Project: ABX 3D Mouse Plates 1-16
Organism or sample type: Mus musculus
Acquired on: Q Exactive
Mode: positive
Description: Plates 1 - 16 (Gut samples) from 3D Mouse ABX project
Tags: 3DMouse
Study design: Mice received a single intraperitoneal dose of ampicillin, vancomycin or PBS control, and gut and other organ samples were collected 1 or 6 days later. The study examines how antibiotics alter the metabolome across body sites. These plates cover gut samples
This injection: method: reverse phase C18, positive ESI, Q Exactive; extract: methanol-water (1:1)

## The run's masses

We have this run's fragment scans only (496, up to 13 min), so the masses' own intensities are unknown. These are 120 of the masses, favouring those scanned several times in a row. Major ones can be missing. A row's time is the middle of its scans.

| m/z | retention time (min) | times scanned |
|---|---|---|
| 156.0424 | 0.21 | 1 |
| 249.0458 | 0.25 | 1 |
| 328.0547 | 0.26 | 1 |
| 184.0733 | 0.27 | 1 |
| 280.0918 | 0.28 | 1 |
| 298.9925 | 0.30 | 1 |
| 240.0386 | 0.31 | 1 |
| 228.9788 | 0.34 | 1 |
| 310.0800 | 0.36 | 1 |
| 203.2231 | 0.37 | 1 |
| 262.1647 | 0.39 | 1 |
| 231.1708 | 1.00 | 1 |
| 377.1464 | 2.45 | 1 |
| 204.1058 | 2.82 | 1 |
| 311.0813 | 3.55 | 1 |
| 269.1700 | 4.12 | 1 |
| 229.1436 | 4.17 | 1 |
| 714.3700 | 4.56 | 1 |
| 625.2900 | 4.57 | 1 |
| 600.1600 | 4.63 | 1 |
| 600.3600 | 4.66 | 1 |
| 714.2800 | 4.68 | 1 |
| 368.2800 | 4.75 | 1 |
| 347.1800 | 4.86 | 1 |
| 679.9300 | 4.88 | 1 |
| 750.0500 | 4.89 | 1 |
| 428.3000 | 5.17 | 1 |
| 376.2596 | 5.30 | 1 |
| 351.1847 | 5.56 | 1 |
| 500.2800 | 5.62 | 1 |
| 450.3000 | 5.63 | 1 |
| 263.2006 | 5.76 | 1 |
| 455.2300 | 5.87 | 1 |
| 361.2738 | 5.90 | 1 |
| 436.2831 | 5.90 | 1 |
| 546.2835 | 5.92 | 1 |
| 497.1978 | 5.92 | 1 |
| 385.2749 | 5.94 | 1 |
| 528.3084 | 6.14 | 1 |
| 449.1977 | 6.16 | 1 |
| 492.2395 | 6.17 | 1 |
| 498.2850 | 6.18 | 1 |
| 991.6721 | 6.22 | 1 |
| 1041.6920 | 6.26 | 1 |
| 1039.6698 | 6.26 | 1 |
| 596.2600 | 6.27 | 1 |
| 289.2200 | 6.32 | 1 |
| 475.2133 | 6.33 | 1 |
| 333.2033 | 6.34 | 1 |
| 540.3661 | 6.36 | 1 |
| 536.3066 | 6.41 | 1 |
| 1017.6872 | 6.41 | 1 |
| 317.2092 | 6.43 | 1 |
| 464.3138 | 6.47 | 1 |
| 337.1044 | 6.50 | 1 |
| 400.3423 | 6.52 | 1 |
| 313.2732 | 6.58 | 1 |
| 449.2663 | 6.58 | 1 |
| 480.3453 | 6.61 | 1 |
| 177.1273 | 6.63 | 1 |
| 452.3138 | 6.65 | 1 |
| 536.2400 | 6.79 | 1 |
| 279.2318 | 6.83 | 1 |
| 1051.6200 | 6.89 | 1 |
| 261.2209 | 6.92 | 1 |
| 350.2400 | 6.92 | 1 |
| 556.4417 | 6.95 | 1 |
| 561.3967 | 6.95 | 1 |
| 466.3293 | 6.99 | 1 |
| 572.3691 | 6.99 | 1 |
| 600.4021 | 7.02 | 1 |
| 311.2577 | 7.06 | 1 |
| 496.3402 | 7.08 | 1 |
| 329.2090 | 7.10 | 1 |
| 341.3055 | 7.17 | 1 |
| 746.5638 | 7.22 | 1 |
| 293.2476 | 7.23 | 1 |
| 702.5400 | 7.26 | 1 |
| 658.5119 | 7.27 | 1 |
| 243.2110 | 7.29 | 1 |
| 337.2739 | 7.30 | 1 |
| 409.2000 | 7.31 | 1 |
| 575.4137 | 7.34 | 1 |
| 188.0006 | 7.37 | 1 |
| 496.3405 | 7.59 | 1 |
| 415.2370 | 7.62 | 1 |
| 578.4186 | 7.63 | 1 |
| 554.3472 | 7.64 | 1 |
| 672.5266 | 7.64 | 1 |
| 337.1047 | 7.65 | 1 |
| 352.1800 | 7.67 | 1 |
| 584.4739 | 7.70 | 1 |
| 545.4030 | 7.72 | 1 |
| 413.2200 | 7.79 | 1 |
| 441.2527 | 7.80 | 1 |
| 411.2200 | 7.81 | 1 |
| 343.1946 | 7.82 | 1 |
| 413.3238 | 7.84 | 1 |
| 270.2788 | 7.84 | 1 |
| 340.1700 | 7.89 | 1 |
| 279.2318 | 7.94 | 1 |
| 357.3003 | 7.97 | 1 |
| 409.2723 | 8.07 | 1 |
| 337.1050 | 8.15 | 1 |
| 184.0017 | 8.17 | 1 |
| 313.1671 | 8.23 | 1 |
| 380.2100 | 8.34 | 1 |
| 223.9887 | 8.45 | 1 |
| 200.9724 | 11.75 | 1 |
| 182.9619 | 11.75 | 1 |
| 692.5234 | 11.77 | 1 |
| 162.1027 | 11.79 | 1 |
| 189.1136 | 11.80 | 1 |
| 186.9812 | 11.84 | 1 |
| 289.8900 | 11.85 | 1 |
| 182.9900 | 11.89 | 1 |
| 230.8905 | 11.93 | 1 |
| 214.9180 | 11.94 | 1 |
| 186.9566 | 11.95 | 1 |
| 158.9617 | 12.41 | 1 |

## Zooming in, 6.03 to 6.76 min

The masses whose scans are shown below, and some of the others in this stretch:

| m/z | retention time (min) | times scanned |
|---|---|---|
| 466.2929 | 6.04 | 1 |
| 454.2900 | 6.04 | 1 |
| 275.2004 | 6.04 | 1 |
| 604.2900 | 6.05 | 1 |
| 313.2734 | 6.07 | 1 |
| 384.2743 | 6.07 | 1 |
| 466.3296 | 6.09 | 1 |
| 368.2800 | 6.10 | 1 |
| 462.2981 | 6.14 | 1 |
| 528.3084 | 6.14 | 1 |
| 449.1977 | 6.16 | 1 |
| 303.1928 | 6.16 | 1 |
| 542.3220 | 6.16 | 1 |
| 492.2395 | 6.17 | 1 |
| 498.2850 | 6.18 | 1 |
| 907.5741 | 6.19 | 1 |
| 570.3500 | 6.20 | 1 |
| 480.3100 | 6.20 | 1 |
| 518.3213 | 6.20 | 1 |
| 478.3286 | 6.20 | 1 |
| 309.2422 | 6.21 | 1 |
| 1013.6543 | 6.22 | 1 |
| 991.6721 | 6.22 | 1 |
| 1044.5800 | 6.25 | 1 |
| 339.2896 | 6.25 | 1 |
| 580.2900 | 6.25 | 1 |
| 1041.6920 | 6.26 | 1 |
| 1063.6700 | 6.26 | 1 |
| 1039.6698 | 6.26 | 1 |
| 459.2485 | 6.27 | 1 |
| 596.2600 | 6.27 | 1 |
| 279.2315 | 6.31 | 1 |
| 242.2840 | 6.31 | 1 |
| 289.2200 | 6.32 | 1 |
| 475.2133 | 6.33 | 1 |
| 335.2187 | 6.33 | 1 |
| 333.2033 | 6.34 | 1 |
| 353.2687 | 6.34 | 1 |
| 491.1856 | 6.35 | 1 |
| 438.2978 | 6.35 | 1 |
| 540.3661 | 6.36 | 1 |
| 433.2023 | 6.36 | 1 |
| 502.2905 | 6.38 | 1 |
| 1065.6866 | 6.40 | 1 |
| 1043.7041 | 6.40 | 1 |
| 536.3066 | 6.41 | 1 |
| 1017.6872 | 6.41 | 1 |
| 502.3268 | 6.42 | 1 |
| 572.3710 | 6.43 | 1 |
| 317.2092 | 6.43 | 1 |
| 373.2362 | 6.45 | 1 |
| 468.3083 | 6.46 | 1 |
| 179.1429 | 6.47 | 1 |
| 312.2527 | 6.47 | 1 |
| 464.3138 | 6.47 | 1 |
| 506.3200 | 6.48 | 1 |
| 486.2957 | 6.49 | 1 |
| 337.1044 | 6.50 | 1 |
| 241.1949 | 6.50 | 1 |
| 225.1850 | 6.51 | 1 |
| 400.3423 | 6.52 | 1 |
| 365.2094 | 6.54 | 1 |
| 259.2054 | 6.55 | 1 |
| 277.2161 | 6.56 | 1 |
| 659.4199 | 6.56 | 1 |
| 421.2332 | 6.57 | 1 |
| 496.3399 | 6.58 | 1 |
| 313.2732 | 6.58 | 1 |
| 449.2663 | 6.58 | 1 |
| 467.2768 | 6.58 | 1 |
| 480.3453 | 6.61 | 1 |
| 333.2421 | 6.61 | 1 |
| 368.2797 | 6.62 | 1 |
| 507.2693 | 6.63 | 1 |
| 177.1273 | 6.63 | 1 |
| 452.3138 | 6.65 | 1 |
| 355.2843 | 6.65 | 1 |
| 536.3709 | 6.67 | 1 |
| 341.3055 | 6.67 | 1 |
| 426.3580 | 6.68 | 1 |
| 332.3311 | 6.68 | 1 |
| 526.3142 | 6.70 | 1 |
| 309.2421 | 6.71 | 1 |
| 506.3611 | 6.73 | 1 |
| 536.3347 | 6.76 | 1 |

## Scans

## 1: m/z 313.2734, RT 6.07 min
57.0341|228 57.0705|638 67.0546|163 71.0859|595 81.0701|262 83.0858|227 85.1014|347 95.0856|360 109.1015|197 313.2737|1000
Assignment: Ion formula C19H37O3+; adduct and structure open. Likely class: Glycerolipids. May be an in-source fragment.
Peaks: 57.0341 C3H5O+; 57.0705 C4H9+; 67.0546 C5H7+; 71.0859 C5H11+; 81.0701 C6H9+; 83.0858 C6H11+; 85.1014 C6H13+; 95.0856 C7H11+; 109.1015 C8H13+; 313.2737 C19H37O3+ (precursor)

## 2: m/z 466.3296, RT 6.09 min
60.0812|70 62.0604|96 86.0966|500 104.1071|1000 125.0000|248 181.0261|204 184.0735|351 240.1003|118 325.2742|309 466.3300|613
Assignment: Lipid LPC O-15:1 (C23H48NO6P, [M+H]+); chains and positions are not fixed.
Peaks: 60.0812 C3H10N+; 62.0604 C2H8NO+; 86.0966 C5H12N+; 104.1071 C5H14NO+; 125.0000 C2H6O4P+; 181.0261 C5H10O5P+; 184.0735 C5H15NO4P+; 240.1003 C8H19NO5P+; 325.2742 C20H37O3+; 466.3300 C23H49NO6P+ (precursor)

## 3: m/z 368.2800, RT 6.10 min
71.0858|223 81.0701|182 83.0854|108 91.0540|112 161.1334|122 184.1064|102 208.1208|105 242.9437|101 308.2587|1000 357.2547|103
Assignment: Ion formula C21H38NO4+; adduct and structure open.
Peaks: 71.0858 C5H11+; 81.0701 C6H9+; 83.0854 C6H11+; 91.0540 C7H7+; 161.1334 C12H17+; 308.2587 C19H34NO2+

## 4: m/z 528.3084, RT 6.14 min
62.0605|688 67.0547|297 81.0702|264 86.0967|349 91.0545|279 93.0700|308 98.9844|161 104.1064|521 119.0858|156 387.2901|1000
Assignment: [M+H]+ of LPE 22:5, C27H46NO7P (rule-based lipid annotation).
Peaks: 62.0605 C2H8NO+; 67.0547 C5H7+; 81.0702 C6H9+; 91.0545 C7H7+; 93.0700 C7H9+; 98.9844 H4O4P+; 119.0858 C9H11+; 387.2901 C25H39O3+

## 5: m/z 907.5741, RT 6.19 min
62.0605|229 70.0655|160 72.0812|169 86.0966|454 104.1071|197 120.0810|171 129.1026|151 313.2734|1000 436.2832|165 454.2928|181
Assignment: Ion formula C42H89N2O14P2+; adduct and structure open. Likely class: Glycerophospholipids.
Peaks: 62.0605 C2H8NO+; 70.0655 C4H8N+; 72.0812 C4H10N+; 86.0966 C5H12N+; 104.1071 C5H14NO+; 120.0810 C8H10N+; 129.1026 C6H13N2O+; 313.2734 C19H37O3+; 436.2832 C21H43NO6P+; 454.2928 C21H45NO7P+

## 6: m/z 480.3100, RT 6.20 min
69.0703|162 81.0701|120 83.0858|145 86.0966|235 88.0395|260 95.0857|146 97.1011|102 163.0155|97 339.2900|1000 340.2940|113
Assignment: lysophosphatidylethanolamine; LPE 18:1; C23H46NO7P; [M+H]+. Double-bond position and branching are not determined.
Peaks: 69.0703 C5H9+; 81.0701 C6H9+; 83.0858 C6H11+; 88.0395 C3H6NO2+; 95.0857 C7H11+; 97.1011 C7H13+; 163.0155 C5H8O4P+; 339.2900 C21H39O3+

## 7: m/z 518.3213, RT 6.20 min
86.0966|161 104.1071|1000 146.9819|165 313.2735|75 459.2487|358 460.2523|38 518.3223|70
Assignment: [M+Na]+ of LPC 16:0, C24H50NO7P; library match, given at the level the spectrum supports.
Peaks: 86.0966 C5H12N+; 104.1071 C5H14NO+; 146.9819 C2H5NaO4P+; 313.2735 C19H37O3+; 459.2487 C21H41NaO7P+; 518.3223 C24H50NNaO7P+ (precursor)

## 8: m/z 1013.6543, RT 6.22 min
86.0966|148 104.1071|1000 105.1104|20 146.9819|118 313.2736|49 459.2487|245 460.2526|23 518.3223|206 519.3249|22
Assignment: Appears at about the same time as scan 7, and the two masses fit one molecule, C24H50NO7P, as [M+Na]+ there and [2M+Na]+ here. The ion is then C48H100N2NaO14P2+.
Peaks: 86.0966 C5H12N+; 104.1071 C5H14NO+; 146.9819 C2H5NaO4P+; 518.3223 C24H50NNaO7P+

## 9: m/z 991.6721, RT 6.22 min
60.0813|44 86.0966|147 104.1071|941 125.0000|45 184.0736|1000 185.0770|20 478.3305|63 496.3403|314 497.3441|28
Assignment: Appears at about the same time as scan 7, and the two masses fit one molecule, C24H50NO7P, as [M+Na]+ there and [2M+H]+ here. That would make the ion C48H101N2O14P2+.
Peaks: 60.0813 C3H10N+; 86.0966 C5H12N+; 104.1071 C5H14NO+; 125.0000 C2H6O4P+; 184.0736 C5H15NO4P+; 496.3403 C24H51NO7P+

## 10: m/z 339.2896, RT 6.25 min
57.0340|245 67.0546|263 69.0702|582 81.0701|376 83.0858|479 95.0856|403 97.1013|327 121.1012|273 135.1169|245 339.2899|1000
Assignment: Ion formula C21H39O3+; adduct and structure open.
Peaks: 57.0340 C3H5O+; 67.0546 C5H7+; 69.0702 C5H9+; 81.0701 C6H9+; 83.0858 C6H11+; 95.0856 C7H11+; 97.1013 C7H13+; 121.1012 C9H13+; 135.1169 C10H15+; 339.2899 C21H39O3+ (precursor)

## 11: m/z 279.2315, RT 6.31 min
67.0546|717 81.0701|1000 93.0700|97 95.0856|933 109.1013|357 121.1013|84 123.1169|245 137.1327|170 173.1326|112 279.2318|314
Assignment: Ion formula C18H31O2+; adduct and structure open.
Peaks: 67.0546 C5H7+; 81.0701 C6H9+; 93.0700 C7H9+; 95.0856 C7H11+; 109.1013 C8H13+; 121.1013 C9H13+; 123.1169 C9H15+; 137.1327 C10H17+; 279.2318 C18H31O2+ (precursor)

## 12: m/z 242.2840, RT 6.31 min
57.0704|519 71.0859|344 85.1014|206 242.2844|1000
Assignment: Ion formula C16H36N+; adduct and structure open.
Peaks: 57.0704 C4H9+; 71.0859 C5H11+; 85.1014 C6H13+; 242.2844 C16H36N+ (precursor)

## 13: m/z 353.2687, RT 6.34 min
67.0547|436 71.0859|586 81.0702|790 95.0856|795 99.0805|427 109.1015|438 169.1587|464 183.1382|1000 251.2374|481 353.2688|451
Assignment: Ion formula C21H37O4+; adduct and structure open.
Peaks: 67.0547 C5H7+; 71.0859 C5H11+; 81.0702 C6H9+; 95.0856 C7H11+; 99.0805 C6H11O+; 109.1015 C8H13+; 169.1587 C11H21O+; 183.1382 C11H19O2+; 251.2374 C17H31O+; 353.2688 C21H37O4+ (precursor)

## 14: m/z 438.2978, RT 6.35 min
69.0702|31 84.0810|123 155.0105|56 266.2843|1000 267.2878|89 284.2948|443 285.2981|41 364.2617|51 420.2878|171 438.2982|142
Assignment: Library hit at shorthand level: LPE O-16:1 | C21H44NO6P | [M+H]+.
Peaks: 84.0810 C5H10N+; 155.0105 C3H8O5P+; 266.2843 C18H36N+; 284.2948 C18H38NO+; 364.2617 C18H39NO4P+; 420.2878 C21H43NO5P+; 438.2982 C21H45NO6P+ (precursor)

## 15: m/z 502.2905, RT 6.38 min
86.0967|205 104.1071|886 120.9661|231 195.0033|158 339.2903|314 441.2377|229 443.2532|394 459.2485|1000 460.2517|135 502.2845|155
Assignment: C23H46NNaO7P+; most likely C23H46NO7P as [M+Na]+. No structure assigned.
Peaks: 86.0967 C5H12N+; 104.1071 C5H14NO+; 195.0033 C3H9NaO6P+; 339.2903 C21H39O3+; 441.2377 C21H39NaO6P+; 443.2532 C21H41NaO6P+; 459.2485 C21H41NaO7P+

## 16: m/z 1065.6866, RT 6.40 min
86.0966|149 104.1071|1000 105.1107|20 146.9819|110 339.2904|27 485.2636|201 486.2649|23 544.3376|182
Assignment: Ion formula C52H104N2NaO14P2+; adduct and structure open.
Peaks: 86.0966 C5H12N+; 104.1071 C5H14NO+; 146.9819 C2H5NaO4P+

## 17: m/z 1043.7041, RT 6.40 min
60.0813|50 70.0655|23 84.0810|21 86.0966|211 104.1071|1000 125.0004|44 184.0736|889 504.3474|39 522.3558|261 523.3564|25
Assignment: Ion formula C52H105N2O14P2+; adduct and structure open.
Peaks: 60.0813 C3H10N+; 86.0966 C5H12N+; 104.1071 C5H14NO+; 125.0004 C2H6O4P+; 184.0736 C5H15NO4P+

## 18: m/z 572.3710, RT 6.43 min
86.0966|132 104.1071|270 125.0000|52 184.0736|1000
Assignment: [M+H]+ of LPC 22:4, C30H54NO7P (rule-based lipid annotation).
Peaks: 86.0966 C5H12N+; 104.1071 C5H14NO+; 125.0000 C2H6O4P+; 184.0736 C5H15NO4P+

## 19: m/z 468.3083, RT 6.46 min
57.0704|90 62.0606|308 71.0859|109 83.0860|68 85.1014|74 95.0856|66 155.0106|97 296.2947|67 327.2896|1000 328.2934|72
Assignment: lysophosphatidylethanolamine; LPE 17:0; C22H46NO7P; [M+H]+.
Peaks: 57.0704 C4H9+; 62.0606 C2H8NO+; 71.0859 C5H11+; 83.0860 C6H11+; 85.1014 C6H13+; 95.0856 C7H11+; 155.0106 C3H8O5P+; 296.2947 C19H38NO+; 327.2896 C20H39O3+

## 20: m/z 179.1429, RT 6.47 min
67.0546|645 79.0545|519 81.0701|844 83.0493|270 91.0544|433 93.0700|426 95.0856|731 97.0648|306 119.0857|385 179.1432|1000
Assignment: Ion formula C12H19O+; adduct and structure open.
Peaks: 67.0546 C5H7+; 79.0545 C6H7+; 81.0701 C6H9+; 83.0493 C5H7O+; 91.0544 C7H7+; 93.0700 C7H9+; 95.0856 C7H11+; 97.0648 C6H9O+; 119.0857 C9H11+; 179.1432 C12H19O+ (precursor)

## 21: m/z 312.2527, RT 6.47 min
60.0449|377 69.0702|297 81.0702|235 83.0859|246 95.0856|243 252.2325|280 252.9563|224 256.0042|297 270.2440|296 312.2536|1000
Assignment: Ion formula C18H34NO3+; adduct and structure open.
Peaks: 60.0449 C2H6NO+; 69.0702 C5H9+; 81.0702 C6H9+; 83.0859 C6H11+; 95.0856 C7H11+; 252.2325 C16H30NO+; 270.2440 C16H32NO2+; 312.2536 C18H34NO3+ (precursor)

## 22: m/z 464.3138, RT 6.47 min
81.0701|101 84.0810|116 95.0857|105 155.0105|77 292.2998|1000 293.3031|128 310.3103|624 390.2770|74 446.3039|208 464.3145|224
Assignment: C23H47NO6P+; most likely C23H46NO6P as [M+H]+. No structure assigned.
Ranked candidates for C23H46NO6P [M+H]+: CCCCCC=CCC=CCCCCCCCCNCCOP(=O)(O)OCC(O)CO (in silico) (0.13); not listed (0.87)
Peaks: 81.0701 C6H9+; 84.0810 C5H10N+; 95.0857 C7H11+; 155.0105 C3H8O5P+; 292.2998 C20H38N+; 310.3103 C20H40NO+; 390.2770 C20H41NO4P+; 446.3039 C23H45NO5P+; 464.3145 C23H47NO6P+ (precursor)

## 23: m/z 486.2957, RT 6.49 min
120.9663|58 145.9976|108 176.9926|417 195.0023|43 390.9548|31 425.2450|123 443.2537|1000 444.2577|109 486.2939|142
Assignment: Appears at about the same time as scan 22, and together they fit one molecule, C23H46NO6P, as [M+H]+ there and [M+Na]+ here. Lipid LPE O-18:2 (C23H46NO6P, [M+Na]+); chains and positions are not fixed.
Peaks: 145.9976 C2H6NNaO3P+; 176.9926 C3H7NaO5P+; 195.0023 C3H9NaO6P+; 425.2450 C21H39NaO5P+; 443.2537 C21H41NaO6P+; 486.2939 C23H46NNaO6P+ (precursor)

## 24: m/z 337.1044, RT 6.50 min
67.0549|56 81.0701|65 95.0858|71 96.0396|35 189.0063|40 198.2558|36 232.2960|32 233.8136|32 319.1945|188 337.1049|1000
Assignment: Tentative composition C18H18NaO5+.

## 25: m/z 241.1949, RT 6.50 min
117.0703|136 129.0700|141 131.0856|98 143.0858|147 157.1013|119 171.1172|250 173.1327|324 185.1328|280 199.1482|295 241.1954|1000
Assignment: Ion formula C18H25+; adduct and structure open.
Peaks: 117.0703 C9H9+; 129.0700 C10H9+; 131.0856 C10H11+; 143.0858 C11H11+; 157.1013 C12H13+; 171.1172 C13H15+; 173.1327 C13H17+; 185.1328 C14H17+; 199.1482 C15H19+; 241.1954 C18H25+ (precursor)

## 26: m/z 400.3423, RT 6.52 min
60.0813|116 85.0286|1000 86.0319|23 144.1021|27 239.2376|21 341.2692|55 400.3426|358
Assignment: Ion formula C23H46NO4+; adduct and structure open.
Peaks: 60.0813 C3H10N+; 85.0286 C4H5O2+; 341.2692 C20H37O4+; 400.3426 C23H46NO4+ (precursor)

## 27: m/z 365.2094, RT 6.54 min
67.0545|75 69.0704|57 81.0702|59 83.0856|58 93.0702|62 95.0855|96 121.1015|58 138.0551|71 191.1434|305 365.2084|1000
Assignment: Fragments with one fitting formula: 138.0551 C7H8NO2+, 121.1015 C9H13+, 95.0855 C7H11+, 93.0702 C7H9+, 83.0856 C6H11+, 81.0702 C6H9+, 69.0704 C5H9+, 67.0545 C5H7+. Formula: undetermined. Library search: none.

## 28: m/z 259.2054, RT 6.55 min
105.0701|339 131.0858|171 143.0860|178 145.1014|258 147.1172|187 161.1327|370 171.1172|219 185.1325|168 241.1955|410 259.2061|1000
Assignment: Ion formula C18H27O+; adduct and structure open.
Peaks: 105.0701 C8H9+; 131.0858 C10H11+; 143.0860 C11H11+; 145.1014 C11H13+; 147.1172 C11H15+; 161.1327 C12H17+; 171.1172 C13H15+; 185.1325 C14H17+; 241.1955 C18H25+; 259.2061 C18H27O+ (precursor)

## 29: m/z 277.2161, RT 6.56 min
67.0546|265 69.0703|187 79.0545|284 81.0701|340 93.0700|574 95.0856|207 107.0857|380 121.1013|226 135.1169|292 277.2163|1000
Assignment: Ion formula C18H29O2+; adduct and structure open.
Peaks: 67.0546 C5H7+; 69.0703 C5H9+; 79.0545 C6H7+; 81.0701 C6H9+; 93.0700 C7H9+; 95.0856 C7H11+; 107.0857 C8H11+; 121.1013 C9H13+; 135.1169 C10H15+; 277.2163 C18H29O2+ (precursor)

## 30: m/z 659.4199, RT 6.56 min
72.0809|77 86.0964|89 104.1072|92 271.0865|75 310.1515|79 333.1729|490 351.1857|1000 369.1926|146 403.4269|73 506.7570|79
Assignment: Fragments with one fitting formula: 104.1072 C5H14NO+, 86.0964 C5H12N+, 72.0809 C4H10N+. Formula: undetermined. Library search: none.

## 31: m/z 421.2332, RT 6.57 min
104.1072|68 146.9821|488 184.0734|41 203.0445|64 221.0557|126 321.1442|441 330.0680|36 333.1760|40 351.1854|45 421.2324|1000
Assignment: C18H39NaO7P+; most likely C18H39O7P as [M+Na]+. No structure assigned.
Ranked candidates for C18H39O7P [M+Na]+: Tri(butoxyethyl)phosphate, CCCCOCCOP(=O)(OCCOCCCC)OCCOCCCC (0.17); not listed (0.83)
Peaks: 146.9821 C2H5NaO4P+; 203.0445 C6H13NaO4P+; 221.0557 C6H15NaO5P+; 321.1442 C12H27NaO6P+; 421.2324 C18H39NaO7P+ (precursor)

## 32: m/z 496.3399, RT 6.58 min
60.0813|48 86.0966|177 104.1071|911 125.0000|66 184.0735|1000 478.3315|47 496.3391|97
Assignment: Lipid: LPC 16:0 (C24H50NO7P, [M+H]+).
Peaks: 60.0813 C3H10N+; 86.0966 C5H12N+; 104.1071 C5H14NO+; 125.0000 C2H6O4P+; 184.0735 C5H15NO4P+; 478.3315 C24H49NO6P+; 496.3391 C24H51NO7P+ (precursor)

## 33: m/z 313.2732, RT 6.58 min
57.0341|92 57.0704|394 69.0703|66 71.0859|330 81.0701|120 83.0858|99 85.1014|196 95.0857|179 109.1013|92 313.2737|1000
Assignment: Ion formula C19H37O3+; adduct and structure open.
Peaks: 57.0341 C3H5O+; 57.0704 C4H9+; 69.0703 C5H9+; 71.0859 C5H11+; 81.0701 C6H9+; 83.0858 C6H11+; 85.1014 C6H13+; 95.0857 C7H11+; 109.1013 C8H13+; 313.2737 C19H37O3+ (precursor)

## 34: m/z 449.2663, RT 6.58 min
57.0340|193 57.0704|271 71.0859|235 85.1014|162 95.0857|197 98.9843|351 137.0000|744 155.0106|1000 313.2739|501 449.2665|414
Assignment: C22H42O7P+; most likely C22H41O7P as [M+H]+. No structure assigned. Another ion of the same compound would help confirm this.
Peaks: 57.0340 C3H5O+; 57.0704 C4H9+; 71.0859 C5H11+; 85.1014 C6H13+; 95.0857 C7H11+; 98.9843 H4O4P+; 137.0000 C3H6O4P+; 155.0106 C3H8O5P+; 313.2739 C19H37O3+; 449.2665 C22H42O7P+ (precursor)

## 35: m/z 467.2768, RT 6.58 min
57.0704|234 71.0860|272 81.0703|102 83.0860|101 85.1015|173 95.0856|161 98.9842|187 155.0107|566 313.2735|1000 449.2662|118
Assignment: Tentative composition C22H44O8P+.
Peaks: 57.0704 C4H9+; 71.0860 C5H11+; 81.0703 C6H9+; 83.0860 C6H11+; 85.1015 C6H13+; 95.0856 C7H11+; 98.9842 H4O4P+; 155.0107 C3H8O5P+; 313.2735 C19H37O3+; 449.2662 C22H42O7P+

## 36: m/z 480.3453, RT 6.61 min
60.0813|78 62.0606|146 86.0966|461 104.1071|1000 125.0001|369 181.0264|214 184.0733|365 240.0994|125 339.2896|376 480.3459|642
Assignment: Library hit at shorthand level: LPC O-16:1 | C24H50NO6P | [M+H]+. Double-bond position and branching are not determined.
Peaks: 60.0813 C3H10N+; 86.0966 C5H12N+; 104.1071 C5H14NO+; 125.0001 C2H6O4P+; 181.0264 C5H10O5P+; 184.0733 C5H15NO4P+; 240.0994 C8H19NO5P+; 480.3459 C24H51NO6P+ (precursor)

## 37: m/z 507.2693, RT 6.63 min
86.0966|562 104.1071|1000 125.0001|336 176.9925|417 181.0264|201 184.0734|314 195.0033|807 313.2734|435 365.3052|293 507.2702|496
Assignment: Fragments with one fitting formula: 104.1071 C5H14NO+, 86.0966 C5H12N+. Formula: undetermined. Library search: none.

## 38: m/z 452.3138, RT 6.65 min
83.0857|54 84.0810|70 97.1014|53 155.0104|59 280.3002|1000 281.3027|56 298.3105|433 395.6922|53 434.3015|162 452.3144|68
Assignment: A weak lead: LPE O-17:1, C22H46NO6P, [M+H]+.
Peaks: 83.0857 C6H11+; 84.0810 C5H10N+; 97.1014 C7H13+; 155.0104 C3H8O5P+; 280.3002 C19H38N+; 298.3105 C19H40NO+; 452.3144 C22H47NO6P+ (precursor)

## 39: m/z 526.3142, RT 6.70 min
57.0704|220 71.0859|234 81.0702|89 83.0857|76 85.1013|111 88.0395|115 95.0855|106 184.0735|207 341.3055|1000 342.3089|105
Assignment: Probably LPS 18:0, C24H48NO9P, as [M+H]+.
Peaks: 57.0704 C4H9+; 71.0859 C5H11+; 81.0702 C6H9+; 83.0857 C6H11+; 85.1013 C6H13+; 88.0395 C3H6NO2+; 95.0855 C7H11+; 184.0735 C5H15NO4P+; 341.3055 C21H41O3+

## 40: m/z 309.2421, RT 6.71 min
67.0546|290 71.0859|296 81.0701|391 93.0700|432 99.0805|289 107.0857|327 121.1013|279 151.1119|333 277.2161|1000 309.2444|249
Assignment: Probably FA 18:3;O methyl ester, C19H32O3, as [M+H]+.
Peaks: 67.0546 C5H7+; 71.0859 C5H11+; 81.0701 C6H9+; 93.0700 C7H9+; 99.0805 C6H11O+; 107.0857 C8H11+; 121.1013 C9H13+; 151.1119 C10H15O+; 277.2161 C18H29O2+; 309.2444 C19H33O3+ (precursor)

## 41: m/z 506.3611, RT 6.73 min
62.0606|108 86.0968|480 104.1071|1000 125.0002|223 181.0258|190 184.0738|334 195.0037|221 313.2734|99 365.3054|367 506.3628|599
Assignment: C26H53NO6P+; most likely C26H52NO6P as [M+H]+. No structure assigned.
Peaks: 62.0606 C2H8NO+; 86.0968 C5H12N+; 104.1071 C5H14NO+; 125.0002 C2H6O4P+; 181.0258 C5H10O5P+; 184.0738 C5H15NO4P+; 313.2734 C19H37O3+; 365.3054 C23H41O3+; 506.3628 C26H53NO6P+ (precursor)

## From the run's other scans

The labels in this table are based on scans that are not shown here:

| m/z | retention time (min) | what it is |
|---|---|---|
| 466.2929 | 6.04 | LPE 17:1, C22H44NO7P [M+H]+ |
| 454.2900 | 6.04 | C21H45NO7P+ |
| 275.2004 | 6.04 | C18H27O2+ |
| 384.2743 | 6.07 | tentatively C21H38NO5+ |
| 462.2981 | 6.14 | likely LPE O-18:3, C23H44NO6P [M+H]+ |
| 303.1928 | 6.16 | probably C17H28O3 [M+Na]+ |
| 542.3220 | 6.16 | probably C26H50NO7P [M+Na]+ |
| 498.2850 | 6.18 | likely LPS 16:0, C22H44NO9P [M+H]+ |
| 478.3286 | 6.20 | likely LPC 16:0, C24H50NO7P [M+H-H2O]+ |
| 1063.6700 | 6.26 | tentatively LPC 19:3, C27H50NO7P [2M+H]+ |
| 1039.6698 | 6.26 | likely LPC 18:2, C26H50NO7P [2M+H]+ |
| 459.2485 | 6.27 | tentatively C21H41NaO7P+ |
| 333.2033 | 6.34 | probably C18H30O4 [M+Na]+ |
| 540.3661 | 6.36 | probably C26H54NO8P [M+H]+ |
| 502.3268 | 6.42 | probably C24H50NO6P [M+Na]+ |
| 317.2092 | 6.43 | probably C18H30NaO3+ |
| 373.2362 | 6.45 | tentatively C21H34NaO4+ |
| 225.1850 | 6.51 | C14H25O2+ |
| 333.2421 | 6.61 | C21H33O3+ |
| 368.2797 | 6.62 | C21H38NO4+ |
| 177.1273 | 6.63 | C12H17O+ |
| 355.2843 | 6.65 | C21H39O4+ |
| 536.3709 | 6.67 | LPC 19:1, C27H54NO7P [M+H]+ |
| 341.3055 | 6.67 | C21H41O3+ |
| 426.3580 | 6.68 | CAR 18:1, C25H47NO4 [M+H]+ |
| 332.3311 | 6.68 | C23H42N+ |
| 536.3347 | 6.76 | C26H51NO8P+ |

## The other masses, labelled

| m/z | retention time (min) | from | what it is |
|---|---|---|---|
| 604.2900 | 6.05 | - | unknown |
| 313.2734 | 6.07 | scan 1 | C19H37O3+ |
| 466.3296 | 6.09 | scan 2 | LPC O-15:1, C23H48NO6P [M+H]+ |
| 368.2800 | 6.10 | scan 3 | C21H38NO4+ |
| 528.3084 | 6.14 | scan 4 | LPE 22:5, C27H46NO7P [M+H]+ |
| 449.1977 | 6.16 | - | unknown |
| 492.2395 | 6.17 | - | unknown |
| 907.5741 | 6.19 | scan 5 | C42H89N2O14P2+ |
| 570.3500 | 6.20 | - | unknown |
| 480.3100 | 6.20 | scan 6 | LPE 18:1, C23H46NO7P [M+H]+ |
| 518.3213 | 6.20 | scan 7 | putatively LPC 16:0, C24H50NO7P [M+Na]+ |
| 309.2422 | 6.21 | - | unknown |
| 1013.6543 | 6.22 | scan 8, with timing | probably [2M+Na]+ of the molecule that gives 518.3213 (putatively LPC 16:0) |
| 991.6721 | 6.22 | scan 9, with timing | probably [2M+H]+ of the molecule that gives 518.3213 (putatively LPC 16:0) |
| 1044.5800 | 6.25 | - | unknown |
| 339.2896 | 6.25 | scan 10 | C21H39O3+ |
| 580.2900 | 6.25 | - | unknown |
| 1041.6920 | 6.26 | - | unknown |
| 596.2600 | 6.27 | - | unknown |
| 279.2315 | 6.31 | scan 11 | C18H31O2+ |
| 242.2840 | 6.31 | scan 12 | C16H36N+ |
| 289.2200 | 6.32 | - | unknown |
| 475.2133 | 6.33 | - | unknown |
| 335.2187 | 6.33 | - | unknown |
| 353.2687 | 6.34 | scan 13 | C21H37O4+ |
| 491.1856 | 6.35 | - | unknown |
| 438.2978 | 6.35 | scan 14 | putatively LPE O-16:1, C21H44NO6P [M+H]+ |
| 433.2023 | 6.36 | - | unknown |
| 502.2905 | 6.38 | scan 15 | probably C23H46NO7P [M+Na]+ |
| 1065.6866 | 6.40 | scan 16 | C52H104N2NaO14P2+ |
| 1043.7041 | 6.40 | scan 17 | C52H105N2O14P2+ |
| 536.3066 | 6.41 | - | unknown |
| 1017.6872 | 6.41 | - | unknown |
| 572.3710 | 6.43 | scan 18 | LPC 22:4, C30H54NO7P [M+H]+ |
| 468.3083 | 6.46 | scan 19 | LPE 17:0, C22H46NO7P [M+H]+ |
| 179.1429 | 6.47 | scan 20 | C12H19O+ |
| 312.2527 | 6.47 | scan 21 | C18H34NO3+ |
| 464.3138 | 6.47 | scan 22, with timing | probably [M+H]+ of the molecule that gives 486.2957 (LPE O-18:2) |
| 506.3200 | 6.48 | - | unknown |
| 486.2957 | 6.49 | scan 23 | LPE O-18:2, C23H46NO6P [M+Na]+ |
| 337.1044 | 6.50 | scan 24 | tentatively C18H18NaO5+ |
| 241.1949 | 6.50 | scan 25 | C18H25+ |
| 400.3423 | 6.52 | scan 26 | C23H46NO4+ |
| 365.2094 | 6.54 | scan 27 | unknown |
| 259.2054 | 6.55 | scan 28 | C18H27O+ |
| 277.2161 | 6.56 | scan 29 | C18H29O2+ |
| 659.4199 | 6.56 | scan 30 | unknown |
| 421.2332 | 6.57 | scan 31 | probably C18H39O7P [M+Na]+ |
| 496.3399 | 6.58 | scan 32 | LPC 16:0, C24H50NO7P [M+H]+ |
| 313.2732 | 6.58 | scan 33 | C19H37O3+ |
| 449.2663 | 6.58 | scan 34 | probably C22H41O7P [M+H]+ |
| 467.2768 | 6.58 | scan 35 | tentatively C22H44O8P+ |
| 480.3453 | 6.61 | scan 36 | putatively LPC O-16:1, C24H50NO6P [M+H]+ |
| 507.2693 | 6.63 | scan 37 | unknown |
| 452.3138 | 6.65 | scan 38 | tentatively LPE O-17:1, C22H46NO6P [M+H]+ |
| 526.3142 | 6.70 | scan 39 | likely LPS 18:0, C24H48NO9P [M+H]+ |
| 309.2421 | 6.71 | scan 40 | likely FA 18:3;O methyl ester, C19H32O3 [M+H]+ |
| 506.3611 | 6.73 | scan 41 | probably C26H52NO6P [M+H]+ |

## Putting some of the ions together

- At 6.20 min, 3 masses probably come from one molecule, putatively LPC 16:0 (C24H50NO7P): 518.3213 [M+Na]+, 991.6721 [2M+H]+ and 1013.6543 [2M+Na]+.
- At 6.49 min, 2 masses probably come from one molecule, LPE O-18:2 (C23H46NO6P): 486.2957 [M+Na]+ and 464.3138 [M+H]+.